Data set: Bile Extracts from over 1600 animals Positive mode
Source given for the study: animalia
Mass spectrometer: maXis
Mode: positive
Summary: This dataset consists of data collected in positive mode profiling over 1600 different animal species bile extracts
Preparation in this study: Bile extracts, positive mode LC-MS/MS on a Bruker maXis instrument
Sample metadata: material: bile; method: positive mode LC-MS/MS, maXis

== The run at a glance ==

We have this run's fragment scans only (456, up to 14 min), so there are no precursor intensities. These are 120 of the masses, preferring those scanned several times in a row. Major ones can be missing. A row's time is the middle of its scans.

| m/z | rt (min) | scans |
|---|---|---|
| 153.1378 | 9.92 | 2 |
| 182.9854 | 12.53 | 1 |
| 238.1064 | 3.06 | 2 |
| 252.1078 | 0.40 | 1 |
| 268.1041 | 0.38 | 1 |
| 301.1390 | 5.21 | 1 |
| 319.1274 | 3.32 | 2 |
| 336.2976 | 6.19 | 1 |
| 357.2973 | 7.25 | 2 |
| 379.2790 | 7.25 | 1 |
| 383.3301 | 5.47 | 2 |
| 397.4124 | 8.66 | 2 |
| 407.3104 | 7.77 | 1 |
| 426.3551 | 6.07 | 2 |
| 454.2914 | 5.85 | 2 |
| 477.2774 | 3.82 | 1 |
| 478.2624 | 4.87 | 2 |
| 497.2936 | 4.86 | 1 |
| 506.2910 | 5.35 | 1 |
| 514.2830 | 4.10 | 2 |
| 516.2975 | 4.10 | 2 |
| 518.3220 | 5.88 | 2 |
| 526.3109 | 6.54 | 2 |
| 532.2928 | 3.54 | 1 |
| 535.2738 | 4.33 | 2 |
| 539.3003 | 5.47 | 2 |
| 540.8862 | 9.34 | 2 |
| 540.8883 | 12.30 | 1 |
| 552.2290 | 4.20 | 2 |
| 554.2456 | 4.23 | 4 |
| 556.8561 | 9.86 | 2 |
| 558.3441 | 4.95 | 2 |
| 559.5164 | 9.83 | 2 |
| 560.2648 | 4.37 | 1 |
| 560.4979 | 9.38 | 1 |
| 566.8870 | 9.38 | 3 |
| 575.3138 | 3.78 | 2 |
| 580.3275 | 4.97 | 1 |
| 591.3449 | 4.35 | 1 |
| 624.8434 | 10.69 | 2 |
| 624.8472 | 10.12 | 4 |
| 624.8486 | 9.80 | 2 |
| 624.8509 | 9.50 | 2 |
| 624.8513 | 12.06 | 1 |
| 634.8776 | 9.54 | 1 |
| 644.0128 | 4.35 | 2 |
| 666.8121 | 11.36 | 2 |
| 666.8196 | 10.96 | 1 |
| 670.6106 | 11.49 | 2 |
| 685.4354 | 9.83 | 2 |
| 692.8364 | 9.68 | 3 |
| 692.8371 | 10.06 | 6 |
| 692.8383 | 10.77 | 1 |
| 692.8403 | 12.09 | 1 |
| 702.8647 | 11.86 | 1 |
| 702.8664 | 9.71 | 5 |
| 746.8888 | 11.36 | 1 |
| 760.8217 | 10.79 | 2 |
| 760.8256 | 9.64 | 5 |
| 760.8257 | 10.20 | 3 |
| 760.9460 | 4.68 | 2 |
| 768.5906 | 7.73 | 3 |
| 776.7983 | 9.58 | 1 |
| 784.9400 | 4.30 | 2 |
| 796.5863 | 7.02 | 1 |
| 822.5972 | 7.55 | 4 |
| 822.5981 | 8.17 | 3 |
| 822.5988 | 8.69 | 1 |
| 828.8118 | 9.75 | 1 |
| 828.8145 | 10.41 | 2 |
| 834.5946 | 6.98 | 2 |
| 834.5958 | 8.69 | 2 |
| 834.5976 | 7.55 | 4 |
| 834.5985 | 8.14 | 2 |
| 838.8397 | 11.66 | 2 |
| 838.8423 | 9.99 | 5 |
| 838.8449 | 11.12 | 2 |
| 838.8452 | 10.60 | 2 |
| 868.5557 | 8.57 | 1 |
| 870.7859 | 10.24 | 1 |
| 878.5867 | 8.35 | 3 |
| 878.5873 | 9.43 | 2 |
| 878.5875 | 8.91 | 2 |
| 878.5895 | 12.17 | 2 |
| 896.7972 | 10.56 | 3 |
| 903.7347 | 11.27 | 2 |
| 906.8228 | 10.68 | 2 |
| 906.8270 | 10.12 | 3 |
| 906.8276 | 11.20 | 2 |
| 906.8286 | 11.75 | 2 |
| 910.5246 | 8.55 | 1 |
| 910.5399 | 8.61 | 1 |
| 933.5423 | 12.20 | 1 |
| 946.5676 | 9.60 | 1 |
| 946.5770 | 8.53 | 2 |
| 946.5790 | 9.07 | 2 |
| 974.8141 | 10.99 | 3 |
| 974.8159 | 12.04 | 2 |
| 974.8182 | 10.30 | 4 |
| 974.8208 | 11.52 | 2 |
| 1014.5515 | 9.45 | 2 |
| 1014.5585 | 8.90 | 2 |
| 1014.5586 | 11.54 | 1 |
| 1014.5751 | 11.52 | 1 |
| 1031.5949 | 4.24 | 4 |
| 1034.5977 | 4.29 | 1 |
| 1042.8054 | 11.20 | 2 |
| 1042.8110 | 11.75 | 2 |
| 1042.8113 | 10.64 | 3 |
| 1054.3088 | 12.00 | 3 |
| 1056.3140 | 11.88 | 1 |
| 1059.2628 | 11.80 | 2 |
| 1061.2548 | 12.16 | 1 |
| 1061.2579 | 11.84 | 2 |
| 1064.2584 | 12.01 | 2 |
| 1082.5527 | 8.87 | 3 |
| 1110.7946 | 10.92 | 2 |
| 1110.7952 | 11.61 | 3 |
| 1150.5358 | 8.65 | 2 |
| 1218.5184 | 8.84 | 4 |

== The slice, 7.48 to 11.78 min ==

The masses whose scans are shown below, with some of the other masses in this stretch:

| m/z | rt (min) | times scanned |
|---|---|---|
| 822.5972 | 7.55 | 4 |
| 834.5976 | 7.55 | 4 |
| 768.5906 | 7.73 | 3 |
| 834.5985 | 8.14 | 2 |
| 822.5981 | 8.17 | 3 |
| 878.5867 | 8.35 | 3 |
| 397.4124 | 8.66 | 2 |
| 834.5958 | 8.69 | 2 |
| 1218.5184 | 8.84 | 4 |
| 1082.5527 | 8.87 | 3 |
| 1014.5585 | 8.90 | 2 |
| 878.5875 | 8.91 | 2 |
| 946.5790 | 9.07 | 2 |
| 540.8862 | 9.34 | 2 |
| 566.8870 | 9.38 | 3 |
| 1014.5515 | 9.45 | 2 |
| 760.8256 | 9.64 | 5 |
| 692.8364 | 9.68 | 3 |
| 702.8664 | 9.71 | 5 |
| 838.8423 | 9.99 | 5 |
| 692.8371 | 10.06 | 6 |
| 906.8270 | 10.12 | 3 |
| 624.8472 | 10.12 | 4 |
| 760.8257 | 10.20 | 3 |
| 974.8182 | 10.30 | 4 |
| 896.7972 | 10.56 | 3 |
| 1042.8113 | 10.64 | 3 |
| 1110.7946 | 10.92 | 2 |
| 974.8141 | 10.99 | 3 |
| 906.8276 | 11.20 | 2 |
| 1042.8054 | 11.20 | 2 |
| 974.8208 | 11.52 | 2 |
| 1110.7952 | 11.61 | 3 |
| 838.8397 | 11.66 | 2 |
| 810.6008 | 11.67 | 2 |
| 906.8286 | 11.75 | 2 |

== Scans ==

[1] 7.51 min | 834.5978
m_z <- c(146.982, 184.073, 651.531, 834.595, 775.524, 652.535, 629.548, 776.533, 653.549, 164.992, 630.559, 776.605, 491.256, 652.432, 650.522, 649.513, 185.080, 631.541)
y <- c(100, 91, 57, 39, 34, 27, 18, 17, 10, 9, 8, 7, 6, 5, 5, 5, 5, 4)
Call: Ion formula C48H85NO8P+; adduct and structure open. Likely class: Glycerophospholipids. This scan alone may not settle the call.
Assigned peaks:
  184.073: C5H15NO4P+
  185.080: C9H13O4+
  491.256: C27H40O6P+
  629.548: C41H73O4+
  650.522: C39H73NO4P+ (loss of C9H12O4)
  652.432: C36H63NO7P+ (loss of C12H22O)
  775.524: C45H76O8P+ (loss of C3H9N)
  834.595: precursor

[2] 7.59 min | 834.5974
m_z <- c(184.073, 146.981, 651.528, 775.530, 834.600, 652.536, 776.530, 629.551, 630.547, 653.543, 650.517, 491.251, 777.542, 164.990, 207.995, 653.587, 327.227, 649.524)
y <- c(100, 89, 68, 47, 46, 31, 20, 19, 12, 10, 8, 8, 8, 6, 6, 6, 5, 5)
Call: Likely the lipid PC 40:6 (C48H84NO8P, [M+H]+). This scan alone may not settle the call.
Assigned peaks:
  184.073: C5H15NO4P+
  327.227: C15H36O5P+
  629.551: C41H73O4+
  630.547: C40H72NO4+
  652.536: C39H75NO4P+ (loss of C9H10O4)
  653.587: C44H77O3+ (loss of C4H8NO5P)
  775.530: C45H76O8P+ (loss of C3H9N)
  777.542: C45H78O8P+ (loss of C3H7N)
  834.600: precursor

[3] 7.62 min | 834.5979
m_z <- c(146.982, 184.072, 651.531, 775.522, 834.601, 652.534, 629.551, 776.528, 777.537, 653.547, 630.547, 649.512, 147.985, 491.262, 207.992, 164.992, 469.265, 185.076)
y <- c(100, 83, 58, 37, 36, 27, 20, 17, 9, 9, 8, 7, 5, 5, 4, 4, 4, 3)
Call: Ion formula C48H85NO8P+; adduct and structure open. Likely class: Glycerophospholipids. This scan alone may not settle the call.
Assigned peaks:
  184.072: C5H15NO4P+
  629.551: C41H73O4+
  630.547: C40H72NO4+
  775.522: C45H76O8P+ (loss of C3H9N)
  777.537: C45H78O8P+ (loss of C3H7N)
  834.601: precursor

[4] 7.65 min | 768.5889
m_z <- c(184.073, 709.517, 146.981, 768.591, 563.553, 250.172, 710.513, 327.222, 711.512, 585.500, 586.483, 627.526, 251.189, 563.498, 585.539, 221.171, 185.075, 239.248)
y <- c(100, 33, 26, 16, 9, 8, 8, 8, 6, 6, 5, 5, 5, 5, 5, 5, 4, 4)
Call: Ion C44H83NO7P+, likely [M+H]+ of C44H82NO7P; structure open. Likely class: Glycerophospholipids. This scan alone may not settle the call.
Assigned peaks:
  184.073: C5H15NO4P+
  563.553: C41H71+
  586.483: C37H64NO4+
  709.517: C41H74O7P+ (loss of C3H9N)
  710.513: C40H73NO7P+ (loss of C4H10)
  768.591: precursor

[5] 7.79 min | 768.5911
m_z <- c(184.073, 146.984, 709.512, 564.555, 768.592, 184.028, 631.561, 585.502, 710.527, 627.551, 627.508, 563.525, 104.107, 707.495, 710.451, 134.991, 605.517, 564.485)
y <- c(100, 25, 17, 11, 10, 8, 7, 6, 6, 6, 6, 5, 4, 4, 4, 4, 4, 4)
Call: Tentative composition C44H83NO7P+.
Assigned peaks:
  104.107: C5H14NO+
  146.984: C4H4O4P+
  184.073: C5H15NO4P+
  564.555: C40H70N+
  627.508: C37H72O5P+ (loss of C7H11NO2)
  709.512: C41H74O7P+ (loss of C3H9N)
  768.592: precursor

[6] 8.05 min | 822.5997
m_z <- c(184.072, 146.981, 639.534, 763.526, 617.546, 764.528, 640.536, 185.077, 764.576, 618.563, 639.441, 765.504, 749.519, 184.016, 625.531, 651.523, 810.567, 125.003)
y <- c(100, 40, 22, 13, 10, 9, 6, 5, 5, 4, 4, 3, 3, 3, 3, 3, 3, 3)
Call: Ion C47H85NO8P+, likely [M+H]+ of C47H84NO8P; structure open. Likely class: Glycerophospholipids. This scan alone may not settle the call.
Assigned peaks:
  184.072: C5H15NO4P+
  639.441: C36H64O7P+ (loss of C11H21NO)
  763.526: C44H76O8P+ (loss of C3H9N)
  764.528: C43H75NO8P+ (loss of C4H10)

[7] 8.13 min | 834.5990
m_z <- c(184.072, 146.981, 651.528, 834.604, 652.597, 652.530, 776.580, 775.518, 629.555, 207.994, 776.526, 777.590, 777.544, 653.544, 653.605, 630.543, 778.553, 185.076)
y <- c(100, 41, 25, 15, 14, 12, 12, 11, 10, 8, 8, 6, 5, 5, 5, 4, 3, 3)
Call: Likely the lipid PC 40:6 (C48H84NO8P, [M+H]+). This scan alone may not settle the call.
Assigned peaks:
  184.072: C5H15NO4P+
  776.526: C44H75NO8P+ (loss of C4H10)
  777.544: C45H78O8P+ (loss of C3H7N)
  834.604: precursor

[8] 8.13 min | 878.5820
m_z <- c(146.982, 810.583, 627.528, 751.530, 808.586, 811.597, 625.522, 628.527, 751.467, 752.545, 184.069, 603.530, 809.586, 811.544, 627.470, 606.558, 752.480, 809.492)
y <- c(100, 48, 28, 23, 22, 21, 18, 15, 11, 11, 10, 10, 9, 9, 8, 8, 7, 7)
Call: Tentative composition C47H86NNaO10P+. This ion alone may not settle the call.
Assigned peaks:
  146.982: C2H5NaO4P+
  625.522: C41H69O4+

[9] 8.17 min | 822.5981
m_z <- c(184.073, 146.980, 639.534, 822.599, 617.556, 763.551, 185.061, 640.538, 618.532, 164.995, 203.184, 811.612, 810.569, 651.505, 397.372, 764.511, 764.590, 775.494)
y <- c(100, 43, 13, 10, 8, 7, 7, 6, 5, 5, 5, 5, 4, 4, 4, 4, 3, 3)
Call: Ion C47H85NO8P+, likely [M+H]+ of C47H84NO8P; structure open. Likely class: Glycerophospholipids.
Assigned peaks:
  164.995: C4H6O5P+
  184.073: C5H15NO4P+
  185.061: C12H9O2+
  822.599: precursor

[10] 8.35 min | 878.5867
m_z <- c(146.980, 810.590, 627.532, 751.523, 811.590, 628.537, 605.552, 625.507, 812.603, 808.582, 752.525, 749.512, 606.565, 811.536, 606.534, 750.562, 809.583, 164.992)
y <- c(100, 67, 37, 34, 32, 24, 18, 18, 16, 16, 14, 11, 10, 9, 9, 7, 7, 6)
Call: Tentative composition C47H86NNaO10P+. This ion alone may not settle the call.
Assigned peaks:
  146.980: C2H5NaO4P+
  164.992: C2H7NaO5P+
  811.590: C46H84O9P+ (loss of CH2NNaO)

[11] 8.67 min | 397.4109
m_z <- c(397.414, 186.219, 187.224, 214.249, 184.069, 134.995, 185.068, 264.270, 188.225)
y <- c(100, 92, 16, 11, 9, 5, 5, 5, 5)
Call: Ion formula C25H53N2O+; adduct and structure open. This scan alone may not settle the call. Some main peaks are unassigned, so the spectrum may be mixed.

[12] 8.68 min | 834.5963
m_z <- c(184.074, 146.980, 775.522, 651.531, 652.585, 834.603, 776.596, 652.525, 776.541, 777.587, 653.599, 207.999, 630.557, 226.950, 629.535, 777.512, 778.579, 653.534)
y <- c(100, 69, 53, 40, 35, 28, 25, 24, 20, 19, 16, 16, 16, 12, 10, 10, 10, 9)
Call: Ion C48H85NO8P+, likely [M+H]+ of C48H84NO8P; structure open.
Assigned peaks:
  207.999: C5H7NO6P+
  775.522: C45H76O8P+ (loss of C3H9N)
  778.579: C45H81NO7P+ (loss of C3H4O)

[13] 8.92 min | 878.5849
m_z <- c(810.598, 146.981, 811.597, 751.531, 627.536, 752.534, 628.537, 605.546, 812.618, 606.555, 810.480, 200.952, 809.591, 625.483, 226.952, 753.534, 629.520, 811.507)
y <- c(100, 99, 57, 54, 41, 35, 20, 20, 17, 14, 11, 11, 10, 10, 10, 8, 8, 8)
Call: Tentative composition C47H86NNaO10P+. This ion alone may not settle the call.
Assigned peaks:
  146.981: C2H5NaO4P+

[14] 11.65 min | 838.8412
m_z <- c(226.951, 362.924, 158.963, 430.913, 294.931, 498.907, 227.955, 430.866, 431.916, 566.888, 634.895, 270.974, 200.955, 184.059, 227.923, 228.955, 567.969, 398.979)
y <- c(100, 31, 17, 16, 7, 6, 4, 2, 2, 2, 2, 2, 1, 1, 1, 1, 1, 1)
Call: Reads as salt cluster ion.

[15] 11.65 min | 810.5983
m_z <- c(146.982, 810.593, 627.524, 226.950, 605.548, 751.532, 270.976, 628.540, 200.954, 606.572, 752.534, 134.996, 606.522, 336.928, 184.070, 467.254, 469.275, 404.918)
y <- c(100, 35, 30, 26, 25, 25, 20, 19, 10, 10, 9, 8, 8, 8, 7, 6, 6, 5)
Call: Tentative composition C46H85NO8P+. Some main peaks are unassigned, so the spectrum may be mixed.

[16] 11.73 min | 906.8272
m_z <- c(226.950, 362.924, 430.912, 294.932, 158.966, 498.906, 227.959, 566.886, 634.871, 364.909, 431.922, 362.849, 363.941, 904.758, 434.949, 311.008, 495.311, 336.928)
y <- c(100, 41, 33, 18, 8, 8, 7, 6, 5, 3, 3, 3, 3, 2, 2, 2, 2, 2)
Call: Reads as salt cluster ion. This scan alone may not settle the call.

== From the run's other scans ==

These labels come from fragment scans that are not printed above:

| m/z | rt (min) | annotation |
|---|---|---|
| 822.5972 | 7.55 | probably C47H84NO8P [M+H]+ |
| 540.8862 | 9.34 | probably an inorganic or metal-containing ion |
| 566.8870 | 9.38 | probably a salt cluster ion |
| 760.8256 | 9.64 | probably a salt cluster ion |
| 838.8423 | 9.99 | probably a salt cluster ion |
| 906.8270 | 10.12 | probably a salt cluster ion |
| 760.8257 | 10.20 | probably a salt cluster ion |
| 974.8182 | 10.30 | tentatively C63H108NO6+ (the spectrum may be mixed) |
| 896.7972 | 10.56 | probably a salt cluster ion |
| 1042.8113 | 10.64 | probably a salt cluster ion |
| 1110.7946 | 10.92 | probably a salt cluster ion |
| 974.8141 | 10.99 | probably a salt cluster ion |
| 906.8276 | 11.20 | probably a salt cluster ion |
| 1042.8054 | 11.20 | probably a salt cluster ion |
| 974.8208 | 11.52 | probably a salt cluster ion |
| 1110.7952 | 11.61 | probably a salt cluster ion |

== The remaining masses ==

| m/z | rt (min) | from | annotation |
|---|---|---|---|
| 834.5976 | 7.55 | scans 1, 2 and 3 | likely PC 40:6, C48H84NO8P [M+H]+ |
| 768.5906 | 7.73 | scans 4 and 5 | probably C44H82NO7P [M+H]+ |
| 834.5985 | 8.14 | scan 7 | likely PC 40:6, C48H84NO8P [M+H]+ |
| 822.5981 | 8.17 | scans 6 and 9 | probably C47H84NO8P [M+H]+ |
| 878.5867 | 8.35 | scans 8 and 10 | tentatively C47H86NNaO10P+ |
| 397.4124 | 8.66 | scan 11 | probably C25H53N2O+ (the spectrum may be mixed) |
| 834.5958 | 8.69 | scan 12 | probably C48H84NO8P [M+H]+ |
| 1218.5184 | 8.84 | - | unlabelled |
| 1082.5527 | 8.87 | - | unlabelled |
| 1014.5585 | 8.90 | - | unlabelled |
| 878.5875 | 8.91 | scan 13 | tentatively C47H86NNaO10P+ |
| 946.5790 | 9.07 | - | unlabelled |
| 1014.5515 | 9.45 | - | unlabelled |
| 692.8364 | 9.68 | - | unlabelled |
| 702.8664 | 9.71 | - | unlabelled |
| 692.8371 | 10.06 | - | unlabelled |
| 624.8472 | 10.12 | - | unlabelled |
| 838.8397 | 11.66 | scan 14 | probably a salt cluster ion |
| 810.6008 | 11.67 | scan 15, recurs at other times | tentatively C46H85NO8P+ (the spectrum may be mixed) (perhaps background, or a peak's tail) |
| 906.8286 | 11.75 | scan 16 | probably a salt cluster ion |